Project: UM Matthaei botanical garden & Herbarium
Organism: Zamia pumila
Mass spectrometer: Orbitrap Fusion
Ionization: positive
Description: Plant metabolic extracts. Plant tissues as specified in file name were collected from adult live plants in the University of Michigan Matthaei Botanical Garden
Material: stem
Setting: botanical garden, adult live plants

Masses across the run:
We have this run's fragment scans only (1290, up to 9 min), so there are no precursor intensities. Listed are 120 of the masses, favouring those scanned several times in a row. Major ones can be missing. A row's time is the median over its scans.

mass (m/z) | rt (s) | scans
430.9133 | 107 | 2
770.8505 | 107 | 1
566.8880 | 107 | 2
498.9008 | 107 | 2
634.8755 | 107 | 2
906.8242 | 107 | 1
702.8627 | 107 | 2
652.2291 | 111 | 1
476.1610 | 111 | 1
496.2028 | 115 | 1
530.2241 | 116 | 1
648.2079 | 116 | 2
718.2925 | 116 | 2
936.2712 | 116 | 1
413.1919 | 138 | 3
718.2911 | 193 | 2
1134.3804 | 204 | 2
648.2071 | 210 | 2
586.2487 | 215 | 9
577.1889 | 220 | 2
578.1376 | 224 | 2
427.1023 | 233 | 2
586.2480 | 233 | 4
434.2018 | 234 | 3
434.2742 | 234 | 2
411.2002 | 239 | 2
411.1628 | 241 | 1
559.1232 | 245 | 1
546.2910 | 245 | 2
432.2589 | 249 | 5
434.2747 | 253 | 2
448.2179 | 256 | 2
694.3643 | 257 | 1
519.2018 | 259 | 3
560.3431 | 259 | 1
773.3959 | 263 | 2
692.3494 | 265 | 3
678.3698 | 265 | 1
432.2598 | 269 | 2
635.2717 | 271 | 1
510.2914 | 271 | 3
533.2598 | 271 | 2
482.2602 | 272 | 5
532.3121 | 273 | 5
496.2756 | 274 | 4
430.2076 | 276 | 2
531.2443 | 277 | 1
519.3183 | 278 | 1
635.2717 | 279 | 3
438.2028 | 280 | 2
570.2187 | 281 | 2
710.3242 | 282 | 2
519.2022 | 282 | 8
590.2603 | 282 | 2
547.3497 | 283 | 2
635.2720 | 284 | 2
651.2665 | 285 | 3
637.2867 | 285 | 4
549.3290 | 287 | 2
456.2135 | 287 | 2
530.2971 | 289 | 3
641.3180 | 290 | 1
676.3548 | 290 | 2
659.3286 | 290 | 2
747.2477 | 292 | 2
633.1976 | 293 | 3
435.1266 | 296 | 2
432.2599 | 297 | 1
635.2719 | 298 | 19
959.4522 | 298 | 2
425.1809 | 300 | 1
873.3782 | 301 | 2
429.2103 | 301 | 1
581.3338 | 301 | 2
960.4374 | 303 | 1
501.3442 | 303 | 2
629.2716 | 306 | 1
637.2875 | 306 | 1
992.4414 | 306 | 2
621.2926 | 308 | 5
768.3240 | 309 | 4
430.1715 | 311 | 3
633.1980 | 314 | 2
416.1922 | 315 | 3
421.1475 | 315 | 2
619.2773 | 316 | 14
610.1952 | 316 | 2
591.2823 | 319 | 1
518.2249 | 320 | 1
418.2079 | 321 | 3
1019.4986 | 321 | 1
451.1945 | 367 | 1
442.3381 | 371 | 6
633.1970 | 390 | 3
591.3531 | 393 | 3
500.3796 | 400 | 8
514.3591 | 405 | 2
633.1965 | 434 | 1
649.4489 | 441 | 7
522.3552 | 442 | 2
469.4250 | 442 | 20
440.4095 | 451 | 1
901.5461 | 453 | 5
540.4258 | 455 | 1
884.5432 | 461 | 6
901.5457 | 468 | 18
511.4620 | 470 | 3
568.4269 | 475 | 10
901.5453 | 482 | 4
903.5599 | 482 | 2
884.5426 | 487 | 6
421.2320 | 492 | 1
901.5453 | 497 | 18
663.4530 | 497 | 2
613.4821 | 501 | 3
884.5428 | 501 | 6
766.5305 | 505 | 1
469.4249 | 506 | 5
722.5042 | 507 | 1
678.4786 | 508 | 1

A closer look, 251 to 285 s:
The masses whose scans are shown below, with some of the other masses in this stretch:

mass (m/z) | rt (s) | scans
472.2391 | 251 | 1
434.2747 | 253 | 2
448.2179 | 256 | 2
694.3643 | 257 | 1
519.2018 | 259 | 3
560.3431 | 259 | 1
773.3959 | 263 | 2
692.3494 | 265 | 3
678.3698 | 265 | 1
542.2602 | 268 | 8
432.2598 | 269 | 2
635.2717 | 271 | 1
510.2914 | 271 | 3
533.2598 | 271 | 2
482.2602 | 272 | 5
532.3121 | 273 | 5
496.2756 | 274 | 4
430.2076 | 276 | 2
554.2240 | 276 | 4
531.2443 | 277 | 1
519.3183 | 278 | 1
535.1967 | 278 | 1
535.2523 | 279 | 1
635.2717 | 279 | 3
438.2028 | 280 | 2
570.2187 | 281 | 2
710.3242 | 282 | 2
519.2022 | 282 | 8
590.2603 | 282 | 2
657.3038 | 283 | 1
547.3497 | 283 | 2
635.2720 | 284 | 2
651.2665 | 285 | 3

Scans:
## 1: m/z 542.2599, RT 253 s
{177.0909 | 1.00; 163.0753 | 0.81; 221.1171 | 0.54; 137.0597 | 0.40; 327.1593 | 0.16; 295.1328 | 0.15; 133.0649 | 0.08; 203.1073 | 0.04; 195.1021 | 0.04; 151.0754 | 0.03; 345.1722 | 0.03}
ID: Likely formula C26H36O11 ([M+NH4]+, ion C26H40NO11+).
Peak assignments:
133.0649 C9H9O+
137.0597 C8H9O2+
163.0753 C10H11O2+
177.0909 C11H13O2+
203.1073 C13H15O2+
221.1171 C13H17O3+
295.1328 C19H19O3+

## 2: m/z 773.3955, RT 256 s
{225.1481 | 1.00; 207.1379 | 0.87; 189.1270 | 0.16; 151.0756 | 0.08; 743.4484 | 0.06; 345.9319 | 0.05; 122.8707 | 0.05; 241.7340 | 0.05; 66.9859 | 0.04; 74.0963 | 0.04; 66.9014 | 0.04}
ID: The ion is C38H61O16+.
Peak assignments:
151.0756 C9H11O2+
189.1270 C13H17O+
207.1379 C13H19O2+
225.1481 C13H21O3+

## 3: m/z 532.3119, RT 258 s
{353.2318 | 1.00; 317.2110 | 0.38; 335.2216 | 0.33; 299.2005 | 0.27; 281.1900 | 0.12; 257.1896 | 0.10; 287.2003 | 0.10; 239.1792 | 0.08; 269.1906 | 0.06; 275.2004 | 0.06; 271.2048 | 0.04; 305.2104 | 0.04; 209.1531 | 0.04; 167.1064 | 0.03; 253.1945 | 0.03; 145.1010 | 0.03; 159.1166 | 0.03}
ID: Likely formula C26H42O10 ([M+NH4]+, ion C26H46NO10+).
Peak assignments:
239.1792 C18H23+
257.1896 C18H25O+
269.1906 C19H25O+
271.2048 C19H27O+
275.2004 C18H27O2+
281.1900 C20H25O+
287.2003 C19H27O2+
305.2104 C19H29O3+
335.2216 C20H31O4+
353.2318 C20H33O5+

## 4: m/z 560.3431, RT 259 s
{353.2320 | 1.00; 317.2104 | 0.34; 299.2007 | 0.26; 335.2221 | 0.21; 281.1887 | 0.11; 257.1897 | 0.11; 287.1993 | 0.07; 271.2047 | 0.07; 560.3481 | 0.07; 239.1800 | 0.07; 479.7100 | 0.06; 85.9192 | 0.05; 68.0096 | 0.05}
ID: Ion formula probably C28H50NO10+.
Peak assignments:
239.1800 C18H23+
257.1897 C18H25O+
271.2047 C19H27O+
287.1993 C19H27O2+
299.2007 C20H27O2+
335.2221 C20H31O4+
353.2320 C20H33O5+
560.3481 precursor

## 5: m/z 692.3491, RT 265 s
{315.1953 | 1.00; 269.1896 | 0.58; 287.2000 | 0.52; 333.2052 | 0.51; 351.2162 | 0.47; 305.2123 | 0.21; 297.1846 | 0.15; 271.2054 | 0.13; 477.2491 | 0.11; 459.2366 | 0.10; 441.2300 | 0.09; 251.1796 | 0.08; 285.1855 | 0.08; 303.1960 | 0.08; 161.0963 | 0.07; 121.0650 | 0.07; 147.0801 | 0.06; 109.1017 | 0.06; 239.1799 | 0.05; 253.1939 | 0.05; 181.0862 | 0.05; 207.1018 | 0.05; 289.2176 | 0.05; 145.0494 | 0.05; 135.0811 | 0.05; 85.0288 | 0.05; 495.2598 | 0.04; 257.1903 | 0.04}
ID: Likely formula C32H50O15 ([M+NH4]+, ion C32H54NO15+). Likely class: Prenol lipids.
Peak assignments:
85.0288 C4H5O2+
109.1017 C8H13+
121.0650 C8H9O+
135.0811 C9H11O+
145.0494 C6H9O4+
147.0801 C10H11O+
161.0963 C11H13O+
181.0862 C10H13O3+
207.1018 C12H15O3+
239.1799 C18H23+
251.1796 C19H23+
269.1896 C19H25O+
271.2054 C19H27O+
285.1855 C19H25O2+
287.2000 C19H27O2+
289.2176 C19H29O2+
297.1846 C20H25O2+
303.1960 C19H27O3+
305.2123 C19H29O3+
315.1953 C20H27O3+
333.2052 C20H29O4+
351.2162 C20H31O5+
495.2598 C26H39O9+

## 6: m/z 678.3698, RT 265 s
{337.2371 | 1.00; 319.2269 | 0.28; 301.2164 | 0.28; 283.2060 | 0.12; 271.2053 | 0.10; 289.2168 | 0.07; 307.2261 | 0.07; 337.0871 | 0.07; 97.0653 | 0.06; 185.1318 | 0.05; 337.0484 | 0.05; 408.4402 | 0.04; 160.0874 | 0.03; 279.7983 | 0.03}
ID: Likely formula C32H52O14 ([M+NH4]+, ion C32H56NO14+).
Peak assignments:
97.0653 C6H9O+
185.1318 C14H17+
271.2053 C19H27O+
283.2060 C20H27O+
289.2168 C19H29O2+
301.2164 C20H29O2+
307.2261 C19H31O3+
319.2269 C20H31O3+
337.0871 C23H13O3+
337.2371 C20H33O4+

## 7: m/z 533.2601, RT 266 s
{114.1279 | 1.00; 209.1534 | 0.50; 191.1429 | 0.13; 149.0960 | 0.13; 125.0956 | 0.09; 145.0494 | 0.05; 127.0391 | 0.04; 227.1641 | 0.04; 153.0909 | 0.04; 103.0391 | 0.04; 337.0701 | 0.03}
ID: Ion formula probably C25H41O12+. Another ion of the same compound would help confirm this. Some main peaks are unassigned, so the spectrum may be mixed.

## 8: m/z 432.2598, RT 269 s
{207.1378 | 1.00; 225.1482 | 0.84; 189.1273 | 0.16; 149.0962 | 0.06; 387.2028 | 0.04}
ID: Ion formula probably C21H38NO8+.
Peak assignments:
149.0962 C10H13O+
189.1273 C13H17O+
207.1378 C13H19O2+
225.1482 C13H21O3+
387.2028 C19H31O8+ (loss of C2H7N)

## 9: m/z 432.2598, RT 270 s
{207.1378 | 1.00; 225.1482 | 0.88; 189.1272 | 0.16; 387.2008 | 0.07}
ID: Ion formula probably C21H38NO8+.
Peak assignments:
189.1272 C13H17O+
207.1378 C13H19O2+
225.1482 C13H21O3+
387.2008 C19H31O8+ (loss of C2H7N)

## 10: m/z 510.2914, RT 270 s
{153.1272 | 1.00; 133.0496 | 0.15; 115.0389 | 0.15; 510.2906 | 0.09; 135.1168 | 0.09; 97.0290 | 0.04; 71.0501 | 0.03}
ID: Ion formula probably C23H44NO11+.
Peak assignments:
115.0389 C5H7O3+
133.0496 C5H9O4+
135.1168 C10H15+
153.1272 C10H17O+
510.2906 precursor

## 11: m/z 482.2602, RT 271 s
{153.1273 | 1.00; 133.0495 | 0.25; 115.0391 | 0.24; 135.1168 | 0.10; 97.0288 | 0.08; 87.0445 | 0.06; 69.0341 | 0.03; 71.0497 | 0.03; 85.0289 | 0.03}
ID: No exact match. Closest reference: a known compound, CC(O)C=CC1C(C)CC(OC2OC(COC3OCC(O)(CO)C3O)C(O)C(O)C2O)CC1(C)C ([M+NH4]+ 524.3065), shifted by -42.0470 (-C3H6). Ion C21H40NO11+, neutral C21H36O11. The scaffold is a hypothesis.
Peak assignments:
69.0341 C4H5O+
85.0289 C4H5O2+
87.0445 C4H7O2+
97.0288 C5H5O2+
115.0391 C5H7O3+
133.0495 C5H9O4+
135.1168 C10H15+
153.1273 C10H17O+

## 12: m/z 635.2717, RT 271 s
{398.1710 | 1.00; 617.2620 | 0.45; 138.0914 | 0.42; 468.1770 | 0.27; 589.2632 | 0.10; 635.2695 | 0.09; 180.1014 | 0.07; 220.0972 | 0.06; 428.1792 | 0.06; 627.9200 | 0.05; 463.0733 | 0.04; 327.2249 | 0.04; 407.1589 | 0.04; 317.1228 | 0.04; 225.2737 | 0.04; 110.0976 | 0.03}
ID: Likely formula C33H38N4O9 ([M+H]+, ion C33H39N4O9+). A better scan would help confirm this.
Peak assignments:
138.0914 C8H12NO+
180.1014 C10H14NO2+
220.0972 C12H14NO3+
398.1710 C21H24N3O5+
407.1589 C23H23N2O5+
468.1770 C24H26N3O7+
589.2632 C32H37N4O7+ (loss of CH2O2)
617.2620 C33H37N4O8+ (loss of H2O)
635.2695 precursor

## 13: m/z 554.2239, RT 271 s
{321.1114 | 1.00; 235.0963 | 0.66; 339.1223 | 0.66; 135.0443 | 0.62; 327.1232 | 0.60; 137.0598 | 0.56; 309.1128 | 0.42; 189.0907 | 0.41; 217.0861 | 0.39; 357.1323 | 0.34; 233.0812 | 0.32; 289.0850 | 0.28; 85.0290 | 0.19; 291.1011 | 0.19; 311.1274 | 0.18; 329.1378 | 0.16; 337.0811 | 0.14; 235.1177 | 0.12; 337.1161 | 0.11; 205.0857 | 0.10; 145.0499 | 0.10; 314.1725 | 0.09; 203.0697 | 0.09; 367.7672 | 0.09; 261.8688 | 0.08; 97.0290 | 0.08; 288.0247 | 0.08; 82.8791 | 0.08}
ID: Likely formula C26H32O12 ([M+NH4]+, ion C26H36NO12+). Likely class: Lignan glycosides.
Peak assignments:
85.0290 C4H5O2+
97.0290 C5H5O2+
135.0443 C8H7O2+
137.0598 C8H9O2+
145.0499 C6H9O4+
189.0907 C12H13O2+
203.0697 C12H11O3+
205.0857 C12H13O3+
217.0861 C13H13O3+
233.0812 C13H13O4+
235.0963 C13H15O4+
235.1177 C10H19O6+
289.0850 C19H13O3+
291.1011 C19H15O3+
311.1274 C19H19O4+
327.1232 C19H19O5+
329.1378 C19H21O5+
337.0811 C15H15NO8+•
337.1161 C16H19NO7+•
357.1323 C20H21O6+

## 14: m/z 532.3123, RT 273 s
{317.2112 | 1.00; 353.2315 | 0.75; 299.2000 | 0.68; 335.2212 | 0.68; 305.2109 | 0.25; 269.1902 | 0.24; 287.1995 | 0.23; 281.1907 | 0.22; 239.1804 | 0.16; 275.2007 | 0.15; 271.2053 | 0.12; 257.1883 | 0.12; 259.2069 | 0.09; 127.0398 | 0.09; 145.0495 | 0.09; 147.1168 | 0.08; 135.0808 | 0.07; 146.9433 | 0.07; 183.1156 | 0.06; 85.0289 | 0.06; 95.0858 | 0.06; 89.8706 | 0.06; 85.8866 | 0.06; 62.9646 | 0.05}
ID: Likely formula C26H42O10 ([M+NH4]+, ion C26H46NO10+).
Peak assignments:
85.0289 C4H5O2+
95.0858 C7H11+
127.0398 C6H7O3+
135.0808 C9H11O+
145.0495 C6H9O4+
147.1168 C11H15+
239.1804 C18H23+
259.2069 C18H27O+
269.1902 C19H25O+
271.2053 C19H27O+
275.2007 C18H27O2+
281.1907 C20H25O+
287.1995 C19H27O2+
305.2109 C19H29O3+
335.2212 C20H31O4+
353.2315 C20H33O5+

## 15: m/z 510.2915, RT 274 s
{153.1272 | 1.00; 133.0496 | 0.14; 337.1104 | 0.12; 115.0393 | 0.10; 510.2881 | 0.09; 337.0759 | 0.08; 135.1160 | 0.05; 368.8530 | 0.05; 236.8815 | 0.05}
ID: Ion formula probably C23H44NO11+.
Peak assignments:
115.0393 C5H7O3+
133.0496 C5H9O4+
135.1160 C10H15+
153.1272 C10H17O+
510.2881 precursor

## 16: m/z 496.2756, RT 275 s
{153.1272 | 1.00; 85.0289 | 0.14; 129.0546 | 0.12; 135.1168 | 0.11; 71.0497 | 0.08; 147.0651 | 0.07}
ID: Likely formula C22H38O11 ([M+NH4]+, ion C22H42NO11+).
Peak assignments:
71.0497 C4H7O+
85.0289 C4H5O2+
129.0546 C6H9O3+
135.1168 C10H15+
147.0651 C6H11O4+
153.1272 C10H17O+

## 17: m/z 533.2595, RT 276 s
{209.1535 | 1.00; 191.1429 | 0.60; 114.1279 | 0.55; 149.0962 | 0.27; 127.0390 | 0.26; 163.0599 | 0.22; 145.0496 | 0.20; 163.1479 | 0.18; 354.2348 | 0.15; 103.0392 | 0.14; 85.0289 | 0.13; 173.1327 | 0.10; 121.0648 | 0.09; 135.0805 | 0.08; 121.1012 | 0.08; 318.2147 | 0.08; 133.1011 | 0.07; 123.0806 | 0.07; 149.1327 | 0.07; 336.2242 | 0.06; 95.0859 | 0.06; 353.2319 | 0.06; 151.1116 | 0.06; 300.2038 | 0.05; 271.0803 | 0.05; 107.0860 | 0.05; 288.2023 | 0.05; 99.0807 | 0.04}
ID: Likely formula C25H40O12 ([M+H]+, ion C25H41O12+).
Peak assignments:
85.0289 C4H5O2+
95.0859 C7H11+
99.0807 C6H11O+
103.0392 C4H7O3+
107.0860 C8H11+
121.0648 C8H9O+
121.1012 C9H13+
123.0806 C8H11O+
127.0390 C6H7O3+
133.1011 C10H13+
135.0805 C9H11O+
145.0496 C6H9O4+
149.0962 C10H13O+
149.1327 C11H17+
151.1116 C10H15O+
163.0599 C6H11O5+
163.1479 C12H19+
173.1327 C13H17+
191.1429 C13H19O+
209.1535 C13H21O2+
271.0803 C12H15O7+
353.2319 C20H33O5+

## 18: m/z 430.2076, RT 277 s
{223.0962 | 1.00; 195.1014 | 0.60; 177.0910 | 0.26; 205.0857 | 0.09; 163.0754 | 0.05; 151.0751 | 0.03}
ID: Likely formula C20H28O9 ([M+NH4]+, ion C20H32NO9+). A better scan would help confirm this.
Peak assignments:
163.0754 C10H11O2+
177.0910 C11H13O2+
195.1014 C11H15O3+
205.0857 C12H13O3+
223.0962 C12H15O4+

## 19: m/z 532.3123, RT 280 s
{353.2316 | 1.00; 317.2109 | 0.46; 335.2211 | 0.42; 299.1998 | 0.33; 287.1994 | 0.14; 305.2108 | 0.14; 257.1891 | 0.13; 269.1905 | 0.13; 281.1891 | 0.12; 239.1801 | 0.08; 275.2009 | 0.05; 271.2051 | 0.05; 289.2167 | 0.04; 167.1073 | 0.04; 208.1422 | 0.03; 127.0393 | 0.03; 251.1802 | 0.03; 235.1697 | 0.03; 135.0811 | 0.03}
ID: Likely formula C26H42O10 ([M+NH4]+, ion C26H46NO10+).
Peak assignments:
239.1801 C18H23+
257.1891 C18H25O+
269.1905 C19H25O+
271.2051 C19H27O+
275.2009 C18H27O2+
281.1891 C20H25O+
287.1994 C19H27O2+
289.2167 C19H29O2+
305.2108 C19H29O3+
335.2211 C20H31O4+
353.2316 C20H33O5+

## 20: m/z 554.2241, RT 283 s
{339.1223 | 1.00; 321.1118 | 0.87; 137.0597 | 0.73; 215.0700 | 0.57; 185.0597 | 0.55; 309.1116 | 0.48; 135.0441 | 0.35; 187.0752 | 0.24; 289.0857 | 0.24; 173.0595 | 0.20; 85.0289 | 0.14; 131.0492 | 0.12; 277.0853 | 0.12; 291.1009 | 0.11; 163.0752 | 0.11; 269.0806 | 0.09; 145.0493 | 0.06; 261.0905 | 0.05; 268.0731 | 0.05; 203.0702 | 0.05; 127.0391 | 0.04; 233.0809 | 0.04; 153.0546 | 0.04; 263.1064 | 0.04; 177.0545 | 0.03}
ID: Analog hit: Olivil 4'-O-glucoside | COc1cc(C2OCC(O)(Cc3ccc(OC4OC(CO)C(O)C(O)C4O)c(OC)c3)C2CO)ccc1O | [M+NH4]+ | delta -2.0157 | -H2. Formula C26H32O12, [M+NH4]+. Treat the relationship as a lead only.
Peak assignments:
85.0289 C4H5O2+
131.0492 C9H7O+
135.0441 C8H7O2+
137.0597 C8H9O2+
145.0493 C6H9O4+
153.0546 C8H9O3+
163.0752 C10H11O2+
173.0595 C11H9O2+
177.0545 C10H9O3+
185.0597 C12H9O2+
187.0752 C12H11O2+
203.0702 C12H11O3+
215.0700 C13H11O3+
261.0905 C18H13O2+
263.1064 C18H15O2+
277.0853 C18H13O3+
289.0857 C19H13O3+
291.1009 C19H15O3+

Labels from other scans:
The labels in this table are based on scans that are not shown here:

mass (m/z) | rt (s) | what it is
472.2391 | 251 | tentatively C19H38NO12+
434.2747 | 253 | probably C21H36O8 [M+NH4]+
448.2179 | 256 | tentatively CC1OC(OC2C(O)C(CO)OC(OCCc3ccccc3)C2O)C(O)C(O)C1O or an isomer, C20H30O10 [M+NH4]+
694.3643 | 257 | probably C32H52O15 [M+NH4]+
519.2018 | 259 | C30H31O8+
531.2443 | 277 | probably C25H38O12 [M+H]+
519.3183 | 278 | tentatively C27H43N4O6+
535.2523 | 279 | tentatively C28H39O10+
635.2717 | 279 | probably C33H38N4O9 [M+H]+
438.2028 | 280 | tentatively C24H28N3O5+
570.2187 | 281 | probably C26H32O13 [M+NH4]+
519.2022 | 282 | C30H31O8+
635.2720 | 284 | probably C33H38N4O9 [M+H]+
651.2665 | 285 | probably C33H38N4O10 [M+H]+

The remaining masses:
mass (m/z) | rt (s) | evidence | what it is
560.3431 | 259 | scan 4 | tentatively C28H50NO10+
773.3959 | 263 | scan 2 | C38H61O16+
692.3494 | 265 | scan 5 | probably C32H50O15 [M+NH4]+
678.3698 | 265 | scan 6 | probably C32H52O14 [M+NH4]+
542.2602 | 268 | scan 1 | probably C26H36O11 [M+NH4]+
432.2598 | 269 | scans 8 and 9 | tentatively C21H38NO8+
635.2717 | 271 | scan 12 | probably C33H38N4O9 [M+H]+
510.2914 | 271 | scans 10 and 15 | tentatively C23H44NO11+
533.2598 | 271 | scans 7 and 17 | probably C25H40O12 [M+H]+
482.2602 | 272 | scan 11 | probably C21H36O11 [M+NH4]+
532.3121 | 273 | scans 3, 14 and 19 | probably C26H42O10 [M+NH4]+
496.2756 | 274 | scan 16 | probably C22H38O11 [M+NH4]+
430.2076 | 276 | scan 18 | probably C20H28O9 [M+NH4]+
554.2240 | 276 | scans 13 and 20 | probably C26H32O12 [M+NH4]+
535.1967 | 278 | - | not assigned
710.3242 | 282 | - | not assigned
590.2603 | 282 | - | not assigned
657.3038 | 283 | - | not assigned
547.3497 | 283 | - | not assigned